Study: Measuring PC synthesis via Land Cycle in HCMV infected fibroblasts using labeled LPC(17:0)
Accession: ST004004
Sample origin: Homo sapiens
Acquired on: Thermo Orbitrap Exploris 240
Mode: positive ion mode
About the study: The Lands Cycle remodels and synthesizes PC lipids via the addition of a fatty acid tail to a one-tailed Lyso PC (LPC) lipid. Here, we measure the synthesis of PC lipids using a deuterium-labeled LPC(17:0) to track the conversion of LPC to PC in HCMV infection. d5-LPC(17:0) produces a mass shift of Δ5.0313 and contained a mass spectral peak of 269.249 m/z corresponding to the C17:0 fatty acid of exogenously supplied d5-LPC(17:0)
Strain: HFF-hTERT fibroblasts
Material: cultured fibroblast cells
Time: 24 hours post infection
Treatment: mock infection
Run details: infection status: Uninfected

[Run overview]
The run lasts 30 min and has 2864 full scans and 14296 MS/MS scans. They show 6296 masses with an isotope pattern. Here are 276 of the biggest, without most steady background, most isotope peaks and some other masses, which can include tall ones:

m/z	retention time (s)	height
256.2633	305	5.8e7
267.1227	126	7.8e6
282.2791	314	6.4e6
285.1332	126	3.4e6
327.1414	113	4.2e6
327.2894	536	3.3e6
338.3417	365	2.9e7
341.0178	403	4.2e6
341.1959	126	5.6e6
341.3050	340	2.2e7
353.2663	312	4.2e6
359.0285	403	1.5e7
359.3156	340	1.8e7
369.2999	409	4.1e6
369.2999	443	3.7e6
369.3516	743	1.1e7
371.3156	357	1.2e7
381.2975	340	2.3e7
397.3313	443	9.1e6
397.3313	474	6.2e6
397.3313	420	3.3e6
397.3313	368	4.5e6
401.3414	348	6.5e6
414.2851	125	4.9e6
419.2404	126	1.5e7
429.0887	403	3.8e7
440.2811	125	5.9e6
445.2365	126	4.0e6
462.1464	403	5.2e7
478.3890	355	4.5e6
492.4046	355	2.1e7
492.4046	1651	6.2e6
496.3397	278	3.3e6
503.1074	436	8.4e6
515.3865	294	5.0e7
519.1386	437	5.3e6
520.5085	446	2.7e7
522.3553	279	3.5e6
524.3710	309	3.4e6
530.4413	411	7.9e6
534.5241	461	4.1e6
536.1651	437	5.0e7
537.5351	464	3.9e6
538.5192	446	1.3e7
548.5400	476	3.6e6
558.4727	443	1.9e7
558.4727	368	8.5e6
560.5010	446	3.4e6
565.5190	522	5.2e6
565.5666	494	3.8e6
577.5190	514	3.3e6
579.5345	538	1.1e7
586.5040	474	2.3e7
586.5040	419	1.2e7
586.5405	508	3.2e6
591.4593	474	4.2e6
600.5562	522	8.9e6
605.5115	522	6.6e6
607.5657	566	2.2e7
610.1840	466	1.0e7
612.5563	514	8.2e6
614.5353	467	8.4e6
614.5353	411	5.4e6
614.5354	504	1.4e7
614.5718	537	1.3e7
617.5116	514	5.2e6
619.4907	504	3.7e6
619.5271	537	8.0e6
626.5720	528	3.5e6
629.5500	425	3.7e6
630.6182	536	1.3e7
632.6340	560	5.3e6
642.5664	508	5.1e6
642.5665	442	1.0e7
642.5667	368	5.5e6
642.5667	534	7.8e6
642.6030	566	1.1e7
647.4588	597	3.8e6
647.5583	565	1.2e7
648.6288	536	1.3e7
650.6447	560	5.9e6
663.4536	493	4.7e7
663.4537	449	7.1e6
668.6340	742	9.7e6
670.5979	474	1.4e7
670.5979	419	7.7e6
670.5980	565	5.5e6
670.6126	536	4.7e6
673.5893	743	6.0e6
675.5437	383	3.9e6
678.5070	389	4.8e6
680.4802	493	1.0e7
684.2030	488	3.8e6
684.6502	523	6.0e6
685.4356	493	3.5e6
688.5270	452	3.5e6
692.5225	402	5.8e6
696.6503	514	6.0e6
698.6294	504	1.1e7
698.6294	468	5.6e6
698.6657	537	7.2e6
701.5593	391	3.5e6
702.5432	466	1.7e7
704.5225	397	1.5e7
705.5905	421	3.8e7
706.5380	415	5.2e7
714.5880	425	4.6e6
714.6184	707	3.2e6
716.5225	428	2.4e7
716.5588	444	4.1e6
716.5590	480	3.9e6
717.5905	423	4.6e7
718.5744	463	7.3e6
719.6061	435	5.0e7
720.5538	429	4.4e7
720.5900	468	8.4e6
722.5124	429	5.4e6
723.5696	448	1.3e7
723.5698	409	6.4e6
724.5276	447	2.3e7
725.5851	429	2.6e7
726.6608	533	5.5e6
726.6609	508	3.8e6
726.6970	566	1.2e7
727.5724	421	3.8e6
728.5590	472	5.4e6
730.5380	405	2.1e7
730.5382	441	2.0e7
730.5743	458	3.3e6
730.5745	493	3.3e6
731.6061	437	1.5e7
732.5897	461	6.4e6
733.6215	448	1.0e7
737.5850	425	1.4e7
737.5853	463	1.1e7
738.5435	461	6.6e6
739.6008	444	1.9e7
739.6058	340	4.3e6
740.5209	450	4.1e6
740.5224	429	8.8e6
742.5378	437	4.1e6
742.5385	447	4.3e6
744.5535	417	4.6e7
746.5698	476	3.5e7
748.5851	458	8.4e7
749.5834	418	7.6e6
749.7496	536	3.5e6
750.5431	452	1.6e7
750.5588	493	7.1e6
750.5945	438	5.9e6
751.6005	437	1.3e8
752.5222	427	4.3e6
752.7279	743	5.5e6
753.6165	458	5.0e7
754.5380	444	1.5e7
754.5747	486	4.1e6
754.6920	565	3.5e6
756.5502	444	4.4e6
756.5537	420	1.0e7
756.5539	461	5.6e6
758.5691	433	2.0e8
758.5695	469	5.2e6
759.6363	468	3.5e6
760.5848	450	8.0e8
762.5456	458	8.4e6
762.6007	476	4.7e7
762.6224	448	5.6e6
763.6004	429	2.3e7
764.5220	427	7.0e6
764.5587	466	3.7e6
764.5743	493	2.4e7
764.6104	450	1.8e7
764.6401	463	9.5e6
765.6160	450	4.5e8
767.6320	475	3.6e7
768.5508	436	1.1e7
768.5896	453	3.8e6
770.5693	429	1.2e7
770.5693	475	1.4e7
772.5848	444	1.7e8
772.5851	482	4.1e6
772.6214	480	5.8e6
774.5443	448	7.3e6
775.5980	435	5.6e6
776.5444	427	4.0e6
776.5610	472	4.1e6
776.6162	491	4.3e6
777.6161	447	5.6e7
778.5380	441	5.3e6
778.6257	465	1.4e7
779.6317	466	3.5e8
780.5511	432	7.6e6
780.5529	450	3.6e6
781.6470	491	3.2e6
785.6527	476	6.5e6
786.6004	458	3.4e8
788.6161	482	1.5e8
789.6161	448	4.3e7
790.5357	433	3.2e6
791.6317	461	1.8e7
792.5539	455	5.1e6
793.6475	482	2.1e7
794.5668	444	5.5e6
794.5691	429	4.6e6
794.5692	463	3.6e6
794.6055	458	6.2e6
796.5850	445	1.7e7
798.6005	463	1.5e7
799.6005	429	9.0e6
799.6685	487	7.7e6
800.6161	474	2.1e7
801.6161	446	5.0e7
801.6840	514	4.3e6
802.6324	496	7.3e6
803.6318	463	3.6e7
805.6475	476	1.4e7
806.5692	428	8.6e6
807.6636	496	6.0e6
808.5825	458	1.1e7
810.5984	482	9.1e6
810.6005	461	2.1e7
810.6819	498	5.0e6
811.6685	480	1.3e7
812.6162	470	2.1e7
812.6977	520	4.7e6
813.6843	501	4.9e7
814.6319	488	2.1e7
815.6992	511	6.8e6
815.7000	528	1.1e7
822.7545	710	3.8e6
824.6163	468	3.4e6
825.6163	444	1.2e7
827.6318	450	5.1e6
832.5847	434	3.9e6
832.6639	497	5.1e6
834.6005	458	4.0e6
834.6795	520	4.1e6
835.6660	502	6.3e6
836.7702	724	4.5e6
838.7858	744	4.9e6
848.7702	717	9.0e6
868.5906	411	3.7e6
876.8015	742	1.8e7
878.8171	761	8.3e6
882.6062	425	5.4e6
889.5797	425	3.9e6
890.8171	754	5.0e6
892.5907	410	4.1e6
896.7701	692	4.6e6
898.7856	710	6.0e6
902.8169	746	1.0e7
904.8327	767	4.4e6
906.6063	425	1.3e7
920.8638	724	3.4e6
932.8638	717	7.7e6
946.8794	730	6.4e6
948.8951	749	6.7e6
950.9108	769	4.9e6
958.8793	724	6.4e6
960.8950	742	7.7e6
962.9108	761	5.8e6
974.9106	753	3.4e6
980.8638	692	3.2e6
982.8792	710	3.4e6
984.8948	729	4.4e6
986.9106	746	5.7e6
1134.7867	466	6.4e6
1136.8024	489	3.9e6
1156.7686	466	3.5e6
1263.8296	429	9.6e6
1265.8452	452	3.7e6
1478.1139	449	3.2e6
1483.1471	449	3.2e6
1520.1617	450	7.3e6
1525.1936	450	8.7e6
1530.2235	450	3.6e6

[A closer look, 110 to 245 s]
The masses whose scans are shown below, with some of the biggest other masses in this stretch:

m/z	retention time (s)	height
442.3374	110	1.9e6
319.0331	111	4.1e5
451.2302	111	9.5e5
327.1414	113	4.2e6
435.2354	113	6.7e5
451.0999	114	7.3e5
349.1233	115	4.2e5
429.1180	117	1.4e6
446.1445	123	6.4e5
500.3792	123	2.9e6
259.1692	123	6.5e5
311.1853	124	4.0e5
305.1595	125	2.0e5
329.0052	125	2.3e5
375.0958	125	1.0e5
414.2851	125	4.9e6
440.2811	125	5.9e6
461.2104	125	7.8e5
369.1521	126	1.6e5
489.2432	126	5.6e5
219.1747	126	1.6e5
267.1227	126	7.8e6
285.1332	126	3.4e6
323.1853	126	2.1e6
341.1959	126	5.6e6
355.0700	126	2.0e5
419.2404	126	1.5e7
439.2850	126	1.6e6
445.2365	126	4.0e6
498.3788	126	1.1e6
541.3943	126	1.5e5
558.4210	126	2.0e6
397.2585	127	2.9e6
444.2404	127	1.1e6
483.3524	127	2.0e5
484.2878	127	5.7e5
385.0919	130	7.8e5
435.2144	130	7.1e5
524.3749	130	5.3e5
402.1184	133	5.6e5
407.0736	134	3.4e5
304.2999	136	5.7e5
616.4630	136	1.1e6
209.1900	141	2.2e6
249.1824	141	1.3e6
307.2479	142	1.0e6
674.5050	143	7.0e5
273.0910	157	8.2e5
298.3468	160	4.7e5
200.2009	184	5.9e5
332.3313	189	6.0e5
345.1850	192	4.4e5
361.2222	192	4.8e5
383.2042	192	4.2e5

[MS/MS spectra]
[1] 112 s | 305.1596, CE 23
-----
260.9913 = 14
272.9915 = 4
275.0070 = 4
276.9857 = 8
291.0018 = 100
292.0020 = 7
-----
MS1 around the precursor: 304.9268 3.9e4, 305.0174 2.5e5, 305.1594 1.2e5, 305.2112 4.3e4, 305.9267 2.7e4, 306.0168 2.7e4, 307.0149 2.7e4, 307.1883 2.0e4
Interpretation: Composition C14H25O7+; not identified further. This ion alone may not settle the call. Much of the strong signal is not assigned to this ion. The spectrum may be mixed.

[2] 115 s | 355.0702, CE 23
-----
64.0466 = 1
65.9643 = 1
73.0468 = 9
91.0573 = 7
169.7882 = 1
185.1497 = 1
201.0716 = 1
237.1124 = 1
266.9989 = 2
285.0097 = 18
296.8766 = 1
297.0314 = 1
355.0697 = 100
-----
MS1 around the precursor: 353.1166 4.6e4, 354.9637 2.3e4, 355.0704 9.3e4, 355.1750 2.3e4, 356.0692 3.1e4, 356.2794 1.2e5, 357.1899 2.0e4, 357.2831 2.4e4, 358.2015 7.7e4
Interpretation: Reads as siloxane background ion. Estimated probability 0.95.

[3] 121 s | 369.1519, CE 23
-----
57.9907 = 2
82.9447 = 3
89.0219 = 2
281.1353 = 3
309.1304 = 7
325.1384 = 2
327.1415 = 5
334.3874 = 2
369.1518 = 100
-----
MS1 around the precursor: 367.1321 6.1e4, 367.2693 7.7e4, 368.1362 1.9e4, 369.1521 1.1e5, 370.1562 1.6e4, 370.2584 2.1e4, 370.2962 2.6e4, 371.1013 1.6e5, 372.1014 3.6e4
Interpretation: Ion formula probably C16H26NaO8+. Estimated probability 0.88.
Peaks: 281.1353: C13H22NaO5+; 309.1304: C14H22NaO6+; 327.1415: C14H24NaO7+; 369.1518: C16H26NaO8+ precursor

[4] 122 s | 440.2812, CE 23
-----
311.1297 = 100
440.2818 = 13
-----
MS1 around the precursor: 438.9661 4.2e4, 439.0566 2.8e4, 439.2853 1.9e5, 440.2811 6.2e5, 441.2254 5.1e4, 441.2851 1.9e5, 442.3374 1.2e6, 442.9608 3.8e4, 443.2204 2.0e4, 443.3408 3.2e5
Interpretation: Formula: undetermined. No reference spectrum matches.

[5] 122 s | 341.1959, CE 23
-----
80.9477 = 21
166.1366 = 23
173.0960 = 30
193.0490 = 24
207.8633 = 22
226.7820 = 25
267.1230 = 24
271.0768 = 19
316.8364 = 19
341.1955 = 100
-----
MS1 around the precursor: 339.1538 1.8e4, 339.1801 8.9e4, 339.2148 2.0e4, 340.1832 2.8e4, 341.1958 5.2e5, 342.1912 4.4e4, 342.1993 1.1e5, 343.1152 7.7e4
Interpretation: Ion formula probably C18H29O6+. This ion alone may not settle the call.

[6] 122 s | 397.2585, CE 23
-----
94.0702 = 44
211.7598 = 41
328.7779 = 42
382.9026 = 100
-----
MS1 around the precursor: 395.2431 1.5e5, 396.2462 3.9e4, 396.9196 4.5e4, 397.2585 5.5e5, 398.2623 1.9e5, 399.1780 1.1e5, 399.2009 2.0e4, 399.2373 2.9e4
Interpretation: Ion formula probably C22H37O6+. A better scan would help confirm this.

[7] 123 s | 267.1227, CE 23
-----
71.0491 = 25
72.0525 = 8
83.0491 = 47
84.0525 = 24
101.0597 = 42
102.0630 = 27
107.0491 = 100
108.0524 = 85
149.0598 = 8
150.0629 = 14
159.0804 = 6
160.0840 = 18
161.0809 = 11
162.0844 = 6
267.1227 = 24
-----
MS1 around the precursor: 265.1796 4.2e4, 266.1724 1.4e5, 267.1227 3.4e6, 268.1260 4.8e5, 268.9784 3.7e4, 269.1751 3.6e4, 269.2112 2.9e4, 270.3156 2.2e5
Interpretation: Elutes with scan 5, which has this ion among its fragments, so it may be a piece broken off in the ion source. Without that clue: Ion formula probably C14H19O5+. Estimated probability 0.81.
Ranked candidates for C14H18O5 [M+H]+: 7% COC1CC(O)C2OC(c3ccccc3)OCC2O1; 6% Methyl 4,6-O-benzylidene-3-deoxy-a-glucopyranoside, COC1OC2COC(c3ccccc3)OC2CC1O; 87% other
Peaks: 71.0491: C4H7O+; 83.0491: C5H7O+; 101.0597: C5H9O2+; 107.0491: C7H7O+; 149.0598: C9H9O2+; 159.0804: C11H11O+; 161.0809: C7H13O4+; 267.1227: C14H19O5+ precursor

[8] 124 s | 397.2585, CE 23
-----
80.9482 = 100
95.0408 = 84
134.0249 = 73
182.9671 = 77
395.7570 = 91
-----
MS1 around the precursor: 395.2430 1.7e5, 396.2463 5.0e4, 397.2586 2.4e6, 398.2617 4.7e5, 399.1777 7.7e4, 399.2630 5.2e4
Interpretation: Ion formula probably C22H37O6+. A better scan would help confirm this. Much of the strong signal is not assigned to this ion.

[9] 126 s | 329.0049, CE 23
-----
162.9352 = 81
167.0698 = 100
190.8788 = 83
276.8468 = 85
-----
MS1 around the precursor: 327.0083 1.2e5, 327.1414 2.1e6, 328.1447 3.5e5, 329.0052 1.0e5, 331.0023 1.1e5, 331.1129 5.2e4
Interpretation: Reads as inorganic or metal-containing ion. Estimated probability 0.65.

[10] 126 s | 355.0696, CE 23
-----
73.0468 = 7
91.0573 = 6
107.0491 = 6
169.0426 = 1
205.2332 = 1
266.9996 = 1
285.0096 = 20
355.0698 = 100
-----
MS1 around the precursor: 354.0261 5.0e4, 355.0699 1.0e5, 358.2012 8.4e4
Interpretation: Reads as siloxane background ion. Estimated probability 0.95.

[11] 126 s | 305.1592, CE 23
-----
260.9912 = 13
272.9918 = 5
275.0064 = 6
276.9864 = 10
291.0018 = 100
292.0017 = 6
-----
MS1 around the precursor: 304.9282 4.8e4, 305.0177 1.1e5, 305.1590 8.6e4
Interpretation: Ion formula probably C14H25O7+. This ion alone may not settle the call. Much of the strong signal is not assigned to this ion. The spectrum may be mixed.

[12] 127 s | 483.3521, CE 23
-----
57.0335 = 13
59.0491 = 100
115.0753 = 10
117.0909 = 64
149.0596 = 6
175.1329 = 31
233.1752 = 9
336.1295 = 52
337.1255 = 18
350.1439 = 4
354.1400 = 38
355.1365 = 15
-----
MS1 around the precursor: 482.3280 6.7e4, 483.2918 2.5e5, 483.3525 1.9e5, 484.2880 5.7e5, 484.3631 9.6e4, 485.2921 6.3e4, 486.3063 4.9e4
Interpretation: [M+H]+ of C24H50O9, probably PPG (8), CC(O)COC(C)COC(C)COC(C)COC(C)COC(C)COC(C)COC(C)CO. Estimated probability 0.76. Class: Organooxygen compounds. A better scan would help confirm this. The spectrum may be mixed.
Ranked candidates for C24H50O9 [M+H]+: 76% PPG (8), CC(O)COC(C)COC(C)COC(C)COC(C)COC(C)COC(C)COC(C)CO; 6% CC(O)COC(C)COC(C)COC(C)COCC(C)OCC(C)OCC(C)OCC(C)O; 18% other
Peaks: 57.0335: C3H5O+; 59.0491: C3H7O+; 115.0753: C6H11O2+; 117.0909: C6H13O2+; 149.0596: C9H9O2+; 175.1329: C9H19O3+; 233.1752: C12H25O4+

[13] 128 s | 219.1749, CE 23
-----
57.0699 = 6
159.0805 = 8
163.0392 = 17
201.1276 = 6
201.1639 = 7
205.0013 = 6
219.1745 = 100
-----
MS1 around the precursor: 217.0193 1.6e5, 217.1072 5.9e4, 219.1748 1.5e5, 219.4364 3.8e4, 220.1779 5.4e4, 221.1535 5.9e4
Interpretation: Ion formula probably C15H23O+.

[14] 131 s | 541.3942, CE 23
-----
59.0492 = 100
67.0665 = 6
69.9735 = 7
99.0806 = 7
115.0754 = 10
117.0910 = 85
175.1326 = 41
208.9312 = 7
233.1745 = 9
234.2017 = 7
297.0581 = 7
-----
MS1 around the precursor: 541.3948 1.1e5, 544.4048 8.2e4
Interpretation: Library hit: PPG (9); C27H56O10; [M+H]+; CC(O)COC(C)COC(C)COC(C)COC(C)COC(C)COC(C)COC(C)COC(C)CO. Class: Organic oxygen compounds / Organooxygen compounds.
Peaks: 59.0492: C3H7O+; 99.0806: C6H11O+; 115.0754: C6H11O2+; 117.0910: C6H13O2+; 175.1326: C9H19O3+; 233.1745: C12H25O4+

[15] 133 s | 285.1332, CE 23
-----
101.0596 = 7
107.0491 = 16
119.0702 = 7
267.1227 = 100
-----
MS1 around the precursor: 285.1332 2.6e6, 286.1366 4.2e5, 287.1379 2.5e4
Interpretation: Ion C14H21O6+, likely [M+H]+ of C14H20O6; structure open. Estimated probability 0.99. Class: Fatty Acyls.
Ranked candidates for C14H20O6 [M+H]+: 21% O=C(CCc1ccc(O)cc1)OCC(CO)(CO)CO (in silico); 79% other
Peaks: 101.0596: C5H9O2+; 107.0491: C7H7O+; 119.0702: C5H11O3+; 267.1227: C14H19O5+

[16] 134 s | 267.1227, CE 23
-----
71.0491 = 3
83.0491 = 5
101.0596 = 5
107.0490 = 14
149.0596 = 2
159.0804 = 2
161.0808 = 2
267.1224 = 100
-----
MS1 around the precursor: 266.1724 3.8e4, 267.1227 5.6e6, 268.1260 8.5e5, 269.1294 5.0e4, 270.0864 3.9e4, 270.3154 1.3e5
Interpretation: Appears at about the same time as scan 15, and the two masses fit one molecule, C14H20O6, as [M+H]+ there and [M+H-H2O]+ here. So this ion is probably C14H19O5+.
Peaks: 71.0491: C4H7O+; 83.0491: C5H7O+; 101.0596: C5H9O2+; 107.0490: C7H7O+; 149.0596: C9H9O2+; 159.0804: C11H11O+; 161.0808: C7H13O4+; 267.1224: C14H19O5+ precursor

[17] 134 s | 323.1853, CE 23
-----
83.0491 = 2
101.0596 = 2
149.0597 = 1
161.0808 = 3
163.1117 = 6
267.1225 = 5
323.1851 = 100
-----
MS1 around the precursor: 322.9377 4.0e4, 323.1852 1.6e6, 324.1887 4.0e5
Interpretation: Ion formula probably C18H27O5+. Estimated probability 0.81.
Peaks: 83.0491: C5H7O+; 101.0596: C5H9O2+; 149.0597: C9H9O2+; 161.0808: C7H13O4+; 163.1117: C11H15O+; 267.1225: C14H19O5+; 323.1851: C18H27O5+ precursor

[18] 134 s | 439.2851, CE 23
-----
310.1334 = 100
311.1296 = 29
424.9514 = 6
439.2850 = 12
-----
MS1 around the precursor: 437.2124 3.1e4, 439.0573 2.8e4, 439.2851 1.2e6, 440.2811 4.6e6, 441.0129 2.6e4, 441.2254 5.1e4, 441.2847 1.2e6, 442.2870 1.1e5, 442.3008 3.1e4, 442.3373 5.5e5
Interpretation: Formula candidates: C29H35N4+ 0.09. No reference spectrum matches.

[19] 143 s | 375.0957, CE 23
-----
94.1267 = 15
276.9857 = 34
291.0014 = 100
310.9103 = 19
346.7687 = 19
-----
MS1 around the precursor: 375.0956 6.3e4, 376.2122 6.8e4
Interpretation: Formula candidates: C20H24BrO2+ 0.19. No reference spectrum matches.

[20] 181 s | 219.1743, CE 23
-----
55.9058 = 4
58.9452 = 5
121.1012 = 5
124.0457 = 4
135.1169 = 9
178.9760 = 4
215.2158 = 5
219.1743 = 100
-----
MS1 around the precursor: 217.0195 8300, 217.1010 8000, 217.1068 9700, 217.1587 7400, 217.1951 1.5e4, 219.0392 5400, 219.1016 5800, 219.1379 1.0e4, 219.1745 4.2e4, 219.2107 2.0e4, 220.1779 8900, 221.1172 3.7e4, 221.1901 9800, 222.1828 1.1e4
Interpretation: Ion formula probably C15H23O+.

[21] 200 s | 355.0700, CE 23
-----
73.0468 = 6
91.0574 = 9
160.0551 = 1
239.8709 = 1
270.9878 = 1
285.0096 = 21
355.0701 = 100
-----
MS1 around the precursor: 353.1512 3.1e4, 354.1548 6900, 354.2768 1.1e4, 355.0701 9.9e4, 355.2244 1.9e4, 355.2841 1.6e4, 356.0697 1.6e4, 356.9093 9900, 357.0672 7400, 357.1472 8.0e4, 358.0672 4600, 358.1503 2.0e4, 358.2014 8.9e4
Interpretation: Reads as siloxane background ion. Estimated probability 0.95.

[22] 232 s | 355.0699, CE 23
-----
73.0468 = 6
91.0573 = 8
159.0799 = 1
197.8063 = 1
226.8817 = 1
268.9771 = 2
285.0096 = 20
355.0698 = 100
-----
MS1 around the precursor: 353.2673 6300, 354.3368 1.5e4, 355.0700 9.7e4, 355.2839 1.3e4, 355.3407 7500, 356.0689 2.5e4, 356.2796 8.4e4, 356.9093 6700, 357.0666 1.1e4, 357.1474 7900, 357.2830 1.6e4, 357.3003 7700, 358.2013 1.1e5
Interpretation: Reads as siloxane background ion. Estimated probability 0.95.

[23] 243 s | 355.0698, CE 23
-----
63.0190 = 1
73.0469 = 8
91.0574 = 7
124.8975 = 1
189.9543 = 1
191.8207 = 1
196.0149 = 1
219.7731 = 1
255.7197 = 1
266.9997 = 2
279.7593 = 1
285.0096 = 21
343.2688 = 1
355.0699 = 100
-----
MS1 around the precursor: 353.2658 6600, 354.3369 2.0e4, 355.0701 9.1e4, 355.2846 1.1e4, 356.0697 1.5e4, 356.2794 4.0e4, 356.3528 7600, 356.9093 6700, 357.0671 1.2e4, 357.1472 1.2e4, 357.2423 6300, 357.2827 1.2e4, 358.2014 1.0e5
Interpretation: Reads as siloxane background ion. Estimated probability 0.95.

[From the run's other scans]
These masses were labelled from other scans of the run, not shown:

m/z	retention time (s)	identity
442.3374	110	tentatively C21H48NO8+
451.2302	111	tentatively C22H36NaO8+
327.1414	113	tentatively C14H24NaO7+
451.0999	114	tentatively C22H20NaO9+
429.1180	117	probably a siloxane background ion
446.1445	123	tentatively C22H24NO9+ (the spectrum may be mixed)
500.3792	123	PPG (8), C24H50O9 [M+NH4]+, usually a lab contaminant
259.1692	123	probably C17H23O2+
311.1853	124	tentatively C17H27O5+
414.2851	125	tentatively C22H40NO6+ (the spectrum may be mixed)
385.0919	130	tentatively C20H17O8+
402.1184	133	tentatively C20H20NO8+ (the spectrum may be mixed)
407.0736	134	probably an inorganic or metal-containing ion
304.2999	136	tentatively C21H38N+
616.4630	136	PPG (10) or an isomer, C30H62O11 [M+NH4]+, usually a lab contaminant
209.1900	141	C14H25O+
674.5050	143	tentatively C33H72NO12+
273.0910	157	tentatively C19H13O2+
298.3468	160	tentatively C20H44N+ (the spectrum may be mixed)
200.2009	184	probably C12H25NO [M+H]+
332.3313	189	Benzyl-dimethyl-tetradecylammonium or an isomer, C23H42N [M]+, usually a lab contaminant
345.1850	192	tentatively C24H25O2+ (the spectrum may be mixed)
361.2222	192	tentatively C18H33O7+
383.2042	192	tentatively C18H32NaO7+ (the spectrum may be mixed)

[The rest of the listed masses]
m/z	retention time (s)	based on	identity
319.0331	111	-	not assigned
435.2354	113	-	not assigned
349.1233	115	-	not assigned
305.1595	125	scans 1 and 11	probably C14H25O7+ (the spectrum may be mixed)
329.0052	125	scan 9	probably an inorganic or metal-containing ion
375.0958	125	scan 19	not assigned
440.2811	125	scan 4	not assigned
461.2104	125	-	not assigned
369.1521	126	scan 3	tentatively C16H26NaO8+
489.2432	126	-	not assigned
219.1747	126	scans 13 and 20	tentatively C15H23O+
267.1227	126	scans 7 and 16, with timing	probably [M+H-H2O]+ of the molecule that gives 285.1332 (C14H20O6)
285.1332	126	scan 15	probably C14H20O6 [M+H]+
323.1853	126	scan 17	tentatively C18H27O5+
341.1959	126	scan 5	tentatively C18H29O6+
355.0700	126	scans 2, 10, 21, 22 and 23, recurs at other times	probably a siloxane background ion (perhaps background, or a peak's tail)
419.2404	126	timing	probably [M+Na]+ of the molecule that gives 397.2585 (tentatively C22H36O6)
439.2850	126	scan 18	not assigned
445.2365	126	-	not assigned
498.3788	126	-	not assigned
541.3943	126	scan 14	putatively PPG (9), C27H56O10 [M+H]+, usually a lab contaminant
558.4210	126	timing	probably [M+NH4]+ of the molecule that gives 541.3943 (putatively PPG (9)), usually a lab contaminant
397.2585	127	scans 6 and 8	tentatively C22H37O6+, which with 419.2404 and 435.2144 fits [M+H]+ of C22H36O6
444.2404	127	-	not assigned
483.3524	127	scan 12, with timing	probably [M+H]+ of the molecule that gives 500.3792 (PPG (8)), usually a lab contaminant
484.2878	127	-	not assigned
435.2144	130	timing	probably [M+K]+ of the molecule that gives 397.2585 (tentatively C22H36O6)
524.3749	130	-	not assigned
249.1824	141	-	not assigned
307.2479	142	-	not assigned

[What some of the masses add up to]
- At 123 s, 2 masses probably come from one molecule, PPG (8) (C24H50O9), usually a lab contaminant: 500.3792 [M+NH4]+ and 483.3524 [M+H]+.
- At 126 s, 2 masses probably come from one molecule, putatively PPG (9) (C27H56O10), usually a lab contaminant: 541.3943 [M+H]+ and 558.4210 [M+NH4]+.
- At 126 s, 2 masses probably come from one molecule, C14H20O6: 285.1332 [M+H]+ and 267.1227 [M+H-H2O]+.
- At 127 s, 3 masses probably come from one molecule, C22H36O6: 397.2585 [M+H]+, 419.2404 [M+Na]+ and 435.2144 [M+K]+.